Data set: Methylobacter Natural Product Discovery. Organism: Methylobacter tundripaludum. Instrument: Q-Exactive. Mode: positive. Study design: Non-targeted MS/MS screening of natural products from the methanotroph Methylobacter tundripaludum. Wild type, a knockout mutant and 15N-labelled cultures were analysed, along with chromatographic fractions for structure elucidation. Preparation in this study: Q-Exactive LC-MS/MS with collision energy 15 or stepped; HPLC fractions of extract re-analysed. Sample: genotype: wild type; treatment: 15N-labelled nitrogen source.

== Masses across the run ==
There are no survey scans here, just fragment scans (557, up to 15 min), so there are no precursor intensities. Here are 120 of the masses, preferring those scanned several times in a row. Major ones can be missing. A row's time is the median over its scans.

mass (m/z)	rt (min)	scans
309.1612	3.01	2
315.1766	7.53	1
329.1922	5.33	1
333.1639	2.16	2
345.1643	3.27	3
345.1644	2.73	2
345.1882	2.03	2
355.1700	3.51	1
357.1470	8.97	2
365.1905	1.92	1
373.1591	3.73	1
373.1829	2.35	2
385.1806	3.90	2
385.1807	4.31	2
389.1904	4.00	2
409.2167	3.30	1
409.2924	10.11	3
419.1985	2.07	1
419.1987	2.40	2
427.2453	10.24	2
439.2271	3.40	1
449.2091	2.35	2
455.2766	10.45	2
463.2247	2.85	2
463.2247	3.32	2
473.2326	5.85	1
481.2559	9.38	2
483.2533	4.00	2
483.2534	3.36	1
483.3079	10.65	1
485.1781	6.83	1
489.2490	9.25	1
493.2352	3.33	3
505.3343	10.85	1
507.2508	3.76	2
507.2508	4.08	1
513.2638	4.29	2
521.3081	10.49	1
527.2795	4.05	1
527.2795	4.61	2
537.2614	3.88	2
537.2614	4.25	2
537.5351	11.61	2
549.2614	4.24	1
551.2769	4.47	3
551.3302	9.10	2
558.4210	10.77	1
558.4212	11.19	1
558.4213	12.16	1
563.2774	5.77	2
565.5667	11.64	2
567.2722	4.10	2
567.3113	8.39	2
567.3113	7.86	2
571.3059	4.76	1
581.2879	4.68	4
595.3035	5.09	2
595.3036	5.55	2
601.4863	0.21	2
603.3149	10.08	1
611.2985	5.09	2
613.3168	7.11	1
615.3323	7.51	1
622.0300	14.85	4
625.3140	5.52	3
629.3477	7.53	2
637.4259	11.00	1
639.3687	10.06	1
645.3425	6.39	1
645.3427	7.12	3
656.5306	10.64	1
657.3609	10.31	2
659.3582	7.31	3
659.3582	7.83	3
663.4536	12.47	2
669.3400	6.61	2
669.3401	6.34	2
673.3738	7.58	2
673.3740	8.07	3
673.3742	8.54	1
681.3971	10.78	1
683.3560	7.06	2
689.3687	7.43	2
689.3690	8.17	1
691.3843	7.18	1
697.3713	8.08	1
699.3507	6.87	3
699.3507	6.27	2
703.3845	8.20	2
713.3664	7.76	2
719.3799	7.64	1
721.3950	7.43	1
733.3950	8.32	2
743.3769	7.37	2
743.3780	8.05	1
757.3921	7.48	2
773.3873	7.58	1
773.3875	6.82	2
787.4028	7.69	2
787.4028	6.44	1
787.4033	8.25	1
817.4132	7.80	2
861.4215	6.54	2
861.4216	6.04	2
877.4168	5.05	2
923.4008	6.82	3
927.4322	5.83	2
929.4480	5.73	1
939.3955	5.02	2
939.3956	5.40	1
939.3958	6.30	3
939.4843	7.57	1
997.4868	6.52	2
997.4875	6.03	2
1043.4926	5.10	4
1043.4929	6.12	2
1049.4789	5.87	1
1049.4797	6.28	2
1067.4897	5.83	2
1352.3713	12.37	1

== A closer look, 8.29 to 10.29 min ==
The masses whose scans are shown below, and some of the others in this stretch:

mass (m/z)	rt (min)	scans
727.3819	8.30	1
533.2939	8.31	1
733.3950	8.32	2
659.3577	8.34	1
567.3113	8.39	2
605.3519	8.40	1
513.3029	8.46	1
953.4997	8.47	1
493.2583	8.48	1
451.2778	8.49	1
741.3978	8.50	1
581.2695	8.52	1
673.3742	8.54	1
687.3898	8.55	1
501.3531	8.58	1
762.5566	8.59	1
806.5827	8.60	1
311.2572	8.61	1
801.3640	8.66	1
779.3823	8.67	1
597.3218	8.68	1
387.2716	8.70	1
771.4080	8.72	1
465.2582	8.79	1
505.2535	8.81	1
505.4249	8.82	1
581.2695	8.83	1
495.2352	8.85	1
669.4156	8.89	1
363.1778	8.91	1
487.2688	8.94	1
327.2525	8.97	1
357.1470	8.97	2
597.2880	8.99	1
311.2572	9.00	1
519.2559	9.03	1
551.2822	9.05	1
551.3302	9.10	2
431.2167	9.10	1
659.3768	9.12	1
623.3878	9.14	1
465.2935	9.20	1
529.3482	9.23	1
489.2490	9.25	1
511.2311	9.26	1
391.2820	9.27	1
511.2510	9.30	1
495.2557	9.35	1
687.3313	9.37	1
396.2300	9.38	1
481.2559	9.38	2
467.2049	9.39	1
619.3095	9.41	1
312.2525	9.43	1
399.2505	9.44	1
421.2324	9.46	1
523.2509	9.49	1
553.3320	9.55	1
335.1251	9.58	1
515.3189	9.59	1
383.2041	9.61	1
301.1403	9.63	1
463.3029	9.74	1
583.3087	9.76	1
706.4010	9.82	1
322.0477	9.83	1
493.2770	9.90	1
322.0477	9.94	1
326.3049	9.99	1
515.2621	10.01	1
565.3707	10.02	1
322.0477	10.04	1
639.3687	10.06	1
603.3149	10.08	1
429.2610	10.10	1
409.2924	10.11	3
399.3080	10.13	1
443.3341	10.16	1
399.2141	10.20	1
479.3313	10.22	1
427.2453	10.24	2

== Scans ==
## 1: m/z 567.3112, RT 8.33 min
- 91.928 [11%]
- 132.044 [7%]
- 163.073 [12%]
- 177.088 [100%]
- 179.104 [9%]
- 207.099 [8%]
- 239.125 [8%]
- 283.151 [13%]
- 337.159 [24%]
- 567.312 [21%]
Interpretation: No confident match or formula.

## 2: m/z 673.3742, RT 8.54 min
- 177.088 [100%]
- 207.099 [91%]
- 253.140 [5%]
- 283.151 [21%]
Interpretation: Formula candidates: C32H58NaO13+ 0.24.

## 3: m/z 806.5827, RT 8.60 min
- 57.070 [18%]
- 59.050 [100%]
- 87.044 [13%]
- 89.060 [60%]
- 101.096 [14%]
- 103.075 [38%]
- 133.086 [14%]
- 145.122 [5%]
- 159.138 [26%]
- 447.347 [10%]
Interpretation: C39H84NO15+; most likely C39H80O15 as [M+NH4]+. No structure assigned. Likely class: Organooxygen compounds.
Fragment ions:
- 57.070 C4H9+
- 59.050 C3H7O+
- 87.044 C4H7O2+
- 89.060 C4H9O2+
- 101.096 C6H13O+
- 103.075 C5H11O2+
- 133.086 C6H13O3+
- 145.122 C8H17O2+
- 159.138 C9H19O2+

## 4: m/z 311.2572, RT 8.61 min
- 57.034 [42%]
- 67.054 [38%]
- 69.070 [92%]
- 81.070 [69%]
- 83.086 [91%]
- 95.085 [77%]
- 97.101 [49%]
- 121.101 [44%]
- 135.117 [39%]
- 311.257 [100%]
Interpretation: A weak lead: MG 16:1, C19H36O4, [M+H-H2O]+.
Fragment ions:
- 57.034 C3H5O+
- 67.054 C5H7+
- 69.070 C5H9+
- 81.070 C6H9+
- 83.086 C6H11+
- 95.085 C7H11+
- 97.101 C7H13+
- 121.101 C9H13+
- 135.117 C10H15+
- 311.257 C19H35O3+ precursor

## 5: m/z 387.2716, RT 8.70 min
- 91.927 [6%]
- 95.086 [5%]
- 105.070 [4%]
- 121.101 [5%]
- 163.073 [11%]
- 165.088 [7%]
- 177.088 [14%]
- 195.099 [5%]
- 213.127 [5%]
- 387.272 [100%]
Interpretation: Fragments with one fitting formula: 121.101 C9H13+, 105.070 C8H9+, 95.086 C7H11+.

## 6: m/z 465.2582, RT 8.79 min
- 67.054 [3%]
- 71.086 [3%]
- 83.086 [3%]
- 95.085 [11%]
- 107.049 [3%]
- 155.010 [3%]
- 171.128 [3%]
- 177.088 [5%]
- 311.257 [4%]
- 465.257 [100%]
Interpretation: Fragments with one fitting formula: 95.085 C7H11+, 83.086 C6H11+, 71.086 C5H11+, 67.054 C5H7+.

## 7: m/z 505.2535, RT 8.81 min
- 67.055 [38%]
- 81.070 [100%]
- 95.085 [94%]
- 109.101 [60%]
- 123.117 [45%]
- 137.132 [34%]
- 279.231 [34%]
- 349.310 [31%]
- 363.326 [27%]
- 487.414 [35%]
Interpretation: Fragments with one fitting formula: 137.132 C10H17+, 123.117 C9H15+, 109.101 C8H13+, 95.085 C7H11+, 81.070 C6H9+, 67.055 C5H7+. Formula candidates: C24H42O9P+ 0.08.

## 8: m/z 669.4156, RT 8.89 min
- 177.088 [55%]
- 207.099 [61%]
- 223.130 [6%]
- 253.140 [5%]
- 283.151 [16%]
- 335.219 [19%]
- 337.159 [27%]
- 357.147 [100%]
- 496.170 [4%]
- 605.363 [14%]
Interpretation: Formula candidates: C34H62NaO11+ 0.12.

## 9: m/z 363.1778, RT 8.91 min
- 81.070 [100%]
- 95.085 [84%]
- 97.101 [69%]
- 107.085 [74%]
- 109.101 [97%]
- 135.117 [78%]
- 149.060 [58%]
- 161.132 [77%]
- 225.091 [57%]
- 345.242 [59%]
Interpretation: Tentative composition C18H28NaO6+.
Fragment ions:
- 81.070 C6H9+
- 95.085 C7H11+
- 97.101 C7H13+
- 107.085 C8H11+
- 109.101 C8H13+
- 135.117 C10H15+
- 149.060 C9H9O2+
- 161.132 C12H17+
- 225.091 C15H13O2+

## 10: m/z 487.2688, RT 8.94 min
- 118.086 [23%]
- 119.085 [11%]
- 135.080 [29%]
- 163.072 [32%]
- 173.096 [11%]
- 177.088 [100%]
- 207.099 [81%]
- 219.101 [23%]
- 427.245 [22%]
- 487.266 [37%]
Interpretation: Fragments with one fitting formula: 119.085 C9H11+, 118.086 C5H12NO2+.

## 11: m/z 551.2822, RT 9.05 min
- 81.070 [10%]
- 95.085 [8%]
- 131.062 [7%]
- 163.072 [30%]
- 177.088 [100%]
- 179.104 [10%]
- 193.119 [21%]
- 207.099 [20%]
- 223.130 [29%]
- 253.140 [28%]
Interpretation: Fragments with one fitting formula: 95.085 C7H11+, 81.070 C6H9+. Formula candidates: C27H44NaO10+ 0.16.

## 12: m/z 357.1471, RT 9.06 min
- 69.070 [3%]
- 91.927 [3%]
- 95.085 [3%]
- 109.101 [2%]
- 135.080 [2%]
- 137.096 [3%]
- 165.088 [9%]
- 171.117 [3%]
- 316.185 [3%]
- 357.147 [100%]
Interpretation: Fragments with one fitting formula: 171.117 C13H15+, 109.101 C8H13+, 95.085 C7H11+, 69.070 C5H9+.

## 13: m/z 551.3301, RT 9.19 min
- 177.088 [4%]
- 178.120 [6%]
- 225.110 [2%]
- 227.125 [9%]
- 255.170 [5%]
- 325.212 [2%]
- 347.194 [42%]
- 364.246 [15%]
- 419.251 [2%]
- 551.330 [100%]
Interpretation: Formula candidates: C27H48N2NaO8+ 0.22.

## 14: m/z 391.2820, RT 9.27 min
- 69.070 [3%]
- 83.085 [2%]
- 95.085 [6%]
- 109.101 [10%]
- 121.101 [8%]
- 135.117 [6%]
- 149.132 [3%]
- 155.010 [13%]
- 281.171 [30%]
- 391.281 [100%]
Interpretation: C22H40NaO4+; most likely C22H40O4 as [M+Na]+. No structure assigned.
Fragment ions:
- 69.070 C5H9+
- 83.085 C6H11+
- 95.085 C7H11+
- 109.101 C8H13+
- 121.101 C9H13+
- 135.117 C10H15+
- 149.132 C11H17+
- 281.171 C14H26NaO4+
- 391.281 C22H40NaO4+ precursor

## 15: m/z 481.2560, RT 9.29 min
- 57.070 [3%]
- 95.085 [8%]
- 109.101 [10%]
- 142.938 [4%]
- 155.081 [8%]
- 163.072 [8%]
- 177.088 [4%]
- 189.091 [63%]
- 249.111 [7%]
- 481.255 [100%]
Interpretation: Fragments with one fitting formula: 109.101 C8H13+, 95.085 C7H11+, 57.070 C4H9+.

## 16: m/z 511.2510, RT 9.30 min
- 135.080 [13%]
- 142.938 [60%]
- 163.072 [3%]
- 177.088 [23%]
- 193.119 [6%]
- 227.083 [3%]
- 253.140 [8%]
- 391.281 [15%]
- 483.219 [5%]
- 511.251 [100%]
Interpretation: Tentative composition C24H40NaO10+.
Fragment ions:
- 135.080 C9H11O+
- 163.072 C8H12NaO2+
- 193.119 C10H18NaO2+
- 253.140 C12H22NaO4+
- 483.219 C22H36NaO10+ loss of C2H4
- 511.251 C24H40NaO10+ precursor

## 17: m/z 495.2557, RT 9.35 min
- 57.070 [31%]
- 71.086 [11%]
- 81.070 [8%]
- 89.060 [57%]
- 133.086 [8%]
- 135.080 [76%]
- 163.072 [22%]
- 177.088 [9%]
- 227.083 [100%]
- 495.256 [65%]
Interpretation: Fragments with one fitting formula: 89.060 C4H9O2+, 81.070 C6H9+, 71.086 C5H11+, 57.070 C4H9+. Formula candidates: C24H40NaO9+ 0.24.

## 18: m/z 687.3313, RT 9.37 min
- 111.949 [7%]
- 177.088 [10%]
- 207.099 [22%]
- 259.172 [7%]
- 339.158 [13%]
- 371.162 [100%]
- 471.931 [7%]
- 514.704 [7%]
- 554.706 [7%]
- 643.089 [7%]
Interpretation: No confident match or formula.

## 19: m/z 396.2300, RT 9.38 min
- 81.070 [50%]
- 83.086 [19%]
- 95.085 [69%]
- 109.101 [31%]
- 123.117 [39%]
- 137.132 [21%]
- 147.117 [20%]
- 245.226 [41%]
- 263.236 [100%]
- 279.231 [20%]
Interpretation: Formula candidates: C21H35NO4P+ 0.65. Under C21H35NO4P+: peaks explained: 263.236 C18H31O+, 245.226 C18H29+, 147.117 C11H15+, 137.132 C10H17+, 123.117 C9H15+, 109.101 C8H13+, 95.085 C7H11+, 83.086 C6H11+, 81.070 C6H9+.

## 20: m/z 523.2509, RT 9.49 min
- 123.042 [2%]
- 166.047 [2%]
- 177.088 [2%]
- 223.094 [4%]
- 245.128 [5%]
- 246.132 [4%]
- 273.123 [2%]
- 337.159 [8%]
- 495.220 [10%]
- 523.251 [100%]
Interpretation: Neutral losses: C2H4 to 495.220.

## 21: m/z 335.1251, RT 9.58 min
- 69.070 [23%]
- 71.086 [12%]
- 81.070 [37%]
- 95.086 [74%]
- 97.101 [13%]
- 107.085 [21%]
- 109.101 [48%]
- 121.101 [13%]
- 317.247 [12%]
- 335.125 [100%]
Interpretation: Formula candidates: C14H24O7P+ 0.62; C19H20NaO4+ 0.20. If right, neutral C14H23O7P, [M+H]+. Under C14H24O7P+: assigned ions: 121.101 C9H13+, 109.101 C8H13+, 107.085 C8H11+, 97.101 C7H13+, 95.086 C7H11+, 81.070 C6H9+, 71.086 C5H11+, 69.070 C5H9+. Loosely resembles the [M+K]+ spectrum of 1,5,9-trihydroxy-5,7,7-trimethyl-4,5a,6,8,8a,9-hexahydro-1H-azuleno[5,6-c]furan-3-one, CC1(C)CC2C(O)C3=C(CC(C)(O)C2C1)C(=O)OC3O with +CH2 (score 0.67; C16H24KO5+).

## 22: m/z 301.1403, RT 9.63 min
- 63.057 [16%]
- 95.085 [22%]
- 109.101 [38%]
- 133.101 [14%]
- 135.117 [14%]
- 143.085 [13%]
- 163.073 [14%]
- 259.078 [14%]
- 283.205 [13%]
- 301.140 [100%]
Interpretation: Tentative composition C16H22NaO4+.
Fragment ions:
- 95.085 C7H11+
- 109.101 C8H13+
- 133.101 C10H13+
- 135.117 C10H15+
- 143.085 C11H11+
- 163.073 C8H12NaO2+
- 301.140 C16H22NaO4+ precursor

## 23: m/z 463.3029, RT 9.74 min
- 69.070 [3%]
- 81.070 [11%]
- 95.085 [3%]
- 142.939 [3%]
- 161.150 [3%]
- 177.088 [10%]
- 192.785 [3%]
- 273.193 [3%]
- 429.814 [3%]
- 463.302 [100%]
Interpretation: Fragments with one fitting formula: 95.085 C7H11+, 81.070 C6H9+, 69.070 C5H9+.

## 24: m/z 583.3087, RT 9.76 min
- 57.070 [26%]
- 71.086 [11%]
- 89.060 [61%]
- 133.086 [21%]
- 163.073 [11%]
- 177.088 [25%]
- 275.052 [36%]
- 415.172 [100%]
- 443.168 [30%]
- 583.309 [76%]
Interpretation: Fragments with one fitting formula: 89.060 C4H9O2+, 71.086 C5H11+, 57.070 C4H9+.

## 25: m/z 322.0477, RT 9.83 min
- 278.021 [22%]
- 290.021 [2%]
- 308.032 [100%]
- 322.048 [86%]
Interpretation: Formula candidates: C14H13NO6P+ 0.14; C15H13ClNO5+ 0.09.

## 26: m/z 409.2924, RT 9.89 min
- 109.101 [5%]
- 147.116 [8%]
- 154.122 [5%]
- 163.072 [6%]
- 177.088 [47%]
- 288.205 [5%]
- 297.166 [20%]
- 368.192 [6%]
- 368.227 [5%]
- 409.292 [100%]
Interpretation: Fragments with one fitting formula: 147.116 C11H15+, 109.101 C8H13+.

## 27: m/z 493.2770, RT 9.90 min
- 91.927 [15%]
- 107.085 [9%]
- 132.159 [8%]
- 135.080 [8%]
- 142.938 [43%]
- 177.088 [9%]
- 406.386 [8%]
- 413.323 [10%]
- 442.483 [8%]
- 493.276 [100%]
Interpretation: Fragments with one fitting formula: 107.085 C8H11+.

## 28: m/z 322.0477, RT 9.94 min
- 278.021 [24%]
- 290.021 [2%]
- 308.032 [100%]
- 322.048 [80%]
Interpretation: Formula candidates: C14H13NO6P+ 0.11; C15H13ClNO5+ 0.09.

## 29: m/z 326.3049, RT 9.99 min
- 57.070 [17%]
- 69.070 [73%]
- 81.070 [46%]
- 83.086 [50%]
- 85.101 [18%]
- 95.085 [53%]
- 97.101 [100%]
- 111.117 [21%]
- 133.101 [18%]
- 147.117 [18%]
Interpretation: C20H40NO2+; most likely C20H36O2 as [M+NH4]+. No structure assigned.
Fragment ions:
- 57.070 C4H9+
- 69.070 C5H9+
- 81.070 C6H9+
- 83.086 C6H11+
- 85.101 C6H13+
- 95.085 C7H11+
- 97.101 C7H13+
- 111.117 C8H15+
- 133.101 C10H13+
- 147.117 C11H15+

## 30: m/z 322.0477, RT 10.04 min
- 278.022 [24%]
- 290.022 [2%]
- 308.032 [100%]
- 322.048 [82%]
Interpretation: Formula candidates: C15H13ClNO5+ 0.23.

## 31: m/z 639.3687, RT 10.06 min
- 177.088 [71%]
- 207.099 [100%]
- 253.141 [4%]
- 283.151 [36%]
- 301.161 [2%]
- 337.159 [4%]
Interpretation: Unknown.

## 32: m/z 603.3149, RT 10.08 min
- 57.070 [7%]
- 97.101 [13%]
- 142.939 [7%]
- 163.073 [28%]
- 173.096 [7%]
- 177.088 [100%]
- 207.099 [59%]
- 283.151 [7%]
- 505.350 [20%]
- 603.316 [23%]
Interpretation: Fragments with one fitting formula: 97.101 C7H13+, 57.070 C4H9+.

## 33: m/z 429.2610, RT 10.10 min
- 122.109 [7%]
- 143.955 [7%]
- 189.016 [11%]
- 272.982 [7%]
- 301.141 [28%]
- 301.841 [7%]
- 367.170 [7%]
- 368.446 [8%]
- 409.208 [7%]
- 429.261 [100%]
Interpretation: Tentative composition C24H38NaO5+.

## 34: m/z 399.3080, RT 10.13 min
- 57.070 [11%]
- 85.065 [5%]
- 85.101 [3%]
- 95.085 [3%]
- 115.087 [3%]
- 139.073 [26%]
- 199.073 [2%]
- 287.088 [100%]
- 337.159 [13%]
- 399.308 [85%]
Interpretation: Fragments with one fitting formula: 85.065 C5H9O+, 57.070 C4H9+.

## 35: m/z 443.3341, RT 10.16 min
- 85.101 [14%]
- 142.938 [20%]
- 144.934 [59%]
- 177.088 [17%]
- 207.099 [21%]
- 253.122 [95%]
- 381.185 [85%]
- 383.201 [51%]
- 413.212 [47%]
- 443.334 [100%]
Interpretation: Fragments with one fitting formula: 85.101 C6H13+.

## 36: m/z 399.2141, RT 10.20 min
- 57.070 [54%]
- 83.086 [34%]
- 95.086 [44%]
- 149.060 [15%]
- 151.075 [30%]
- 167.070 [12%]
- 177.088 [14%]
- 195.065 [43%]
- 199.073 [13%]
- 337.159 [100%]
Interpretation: C22H32NaO5+; most likely C22H32O5 as [M+Na]+. No structure assigned.
Fragment ions:
- 57.070 C4H9+
- 83.086 C6H11+
- 95.086 C7H11+
- 149.060 C9H9O2+
- 151.075 C9H11O2+
- 167.070 C9H11O3+
- 195.065 C10H11O4+
- 199.073 C11H12NaO2+

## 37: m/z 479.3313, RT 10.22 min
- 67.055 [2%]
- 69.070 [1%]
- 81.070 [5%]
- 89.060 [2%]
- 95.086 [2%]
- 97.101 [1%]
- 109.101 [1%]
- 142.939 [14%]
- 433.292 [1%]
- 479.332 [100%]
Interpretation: Fragments with one fitting formula: 109.101 C8H13+, 97.101 C7H13+, 95.086 C7H11+, 89.060 C4H9O2+, 81.070 C6H9+, 69.070 C5H9+, 67.055 C5H7+.

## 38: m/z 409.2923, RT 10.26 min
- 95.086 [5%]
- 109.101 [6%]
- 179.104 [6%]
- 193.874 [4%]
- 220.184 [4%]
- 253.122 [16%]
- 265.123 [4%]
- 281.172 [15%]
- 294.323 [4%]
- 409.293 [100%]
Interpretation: Fragments with one fitting formula: 109.101 C8H13+, 95.086 C7H11+.

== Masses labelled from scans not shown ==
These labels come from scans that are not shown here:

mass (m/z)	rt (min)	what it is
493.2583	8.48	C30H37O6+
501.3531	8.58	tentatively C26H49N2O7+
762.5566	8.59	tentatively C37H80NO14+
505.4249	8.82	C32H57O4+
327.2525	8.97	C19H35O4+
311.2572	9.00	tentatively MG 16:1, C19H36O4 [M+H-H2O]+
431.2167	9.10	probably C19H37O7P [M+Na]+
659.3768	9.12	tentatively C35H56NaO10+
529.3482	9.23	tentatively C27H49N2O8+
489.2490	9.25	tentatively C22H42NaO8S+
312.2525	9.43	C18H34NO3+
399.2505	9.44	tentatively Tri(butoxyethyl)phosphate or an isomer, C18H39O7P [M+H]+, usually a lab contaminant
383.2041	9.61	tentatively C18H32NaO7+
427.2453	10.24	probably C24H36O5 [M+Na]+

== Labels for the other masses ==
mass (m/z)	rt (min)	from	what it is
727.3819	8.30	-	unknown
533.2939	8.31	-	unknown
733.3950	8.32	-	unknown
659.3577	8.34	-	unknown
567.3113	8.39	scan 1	unknown
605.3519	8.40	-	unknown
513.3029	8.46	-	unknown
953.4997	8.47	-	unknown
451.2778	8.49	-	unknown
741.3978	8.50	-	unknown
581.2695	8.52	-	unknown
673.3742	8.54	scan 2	unknown
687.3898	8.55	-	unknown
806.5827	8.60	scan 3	probably C39H80O15 [M+NH4]+
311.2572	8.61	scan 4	tentatively MG 16:1, C19H36O4 [M+H-H2O]+
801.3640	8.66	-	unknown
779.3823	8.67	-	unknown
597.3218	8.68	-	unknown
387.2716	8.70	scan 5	unknown
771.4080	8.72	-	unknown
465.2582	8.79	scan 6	unknown
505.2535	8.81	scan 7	unknown
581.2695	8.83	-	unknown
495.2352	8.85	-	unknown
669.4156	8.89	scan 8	unknown
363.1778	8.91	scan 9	tentatively C18H28NaO6+
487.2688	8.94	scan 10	unknown
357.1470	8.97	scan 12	unknown
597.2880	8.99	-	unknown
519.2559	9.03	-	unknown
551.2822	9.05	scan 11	unknown
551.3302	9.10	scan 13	unknown
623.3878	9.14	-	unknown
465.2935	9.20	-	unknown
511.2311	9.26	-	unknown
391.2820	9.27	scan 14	probably C22H40O4 [M+Na]+
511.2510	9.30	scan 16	tentatively C24H40NaO10+
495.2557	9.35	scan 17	unknown
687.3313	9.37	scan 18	unknown
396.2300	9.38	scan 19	unknown
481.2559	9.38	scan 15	unknown
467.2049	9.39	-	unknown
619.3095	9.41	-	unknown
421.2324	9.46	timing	probably [M+Na]+ of the molecule that gives 399.2505 (tentatively Tri(butoxyethyl)phosphate or an isomer), usually a lab contaminant
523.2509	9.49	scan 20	unknown
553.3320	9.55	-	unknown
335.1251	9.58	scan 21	unknown
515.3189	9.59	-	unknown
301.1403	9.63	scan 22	tentatively C16H22NaO4+
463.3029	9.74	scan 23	unknown
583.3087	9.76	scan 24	unknown
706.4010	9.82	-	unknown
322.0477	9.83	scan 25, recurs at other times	unknown (perhaps background, or a peak's tail)
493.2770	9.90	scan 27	unknown
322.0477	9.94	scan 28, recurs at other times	unknown (perhaps background, or a peak's tail)
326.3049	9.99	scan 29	probably C20H36O2 [M+NH4]+
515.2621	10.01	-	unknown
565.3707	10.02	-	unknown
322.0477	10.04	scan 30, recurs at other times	unknown (perhaps background, or a peak's tail)
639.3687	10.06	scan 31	unknown
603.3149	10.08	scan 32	unknown
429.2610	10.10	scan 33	tentatively C24H38NaO5+
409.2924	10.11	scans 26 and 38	unknown
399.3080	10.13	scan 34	unknown
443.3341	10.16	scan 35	unknown
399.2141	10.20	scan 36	probably C22H32O5 [M+Na]+
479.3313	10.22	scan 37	unknown

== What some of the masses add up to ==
- At 9.44 min, 2 masses probably come from one molecule, tentatively Tri(butoxyethyl)phosphate or an isomer (C18H39O7P), usually a lab contaminant: 399.2505 [M+H]+ and 421.2324 [M+Na]+.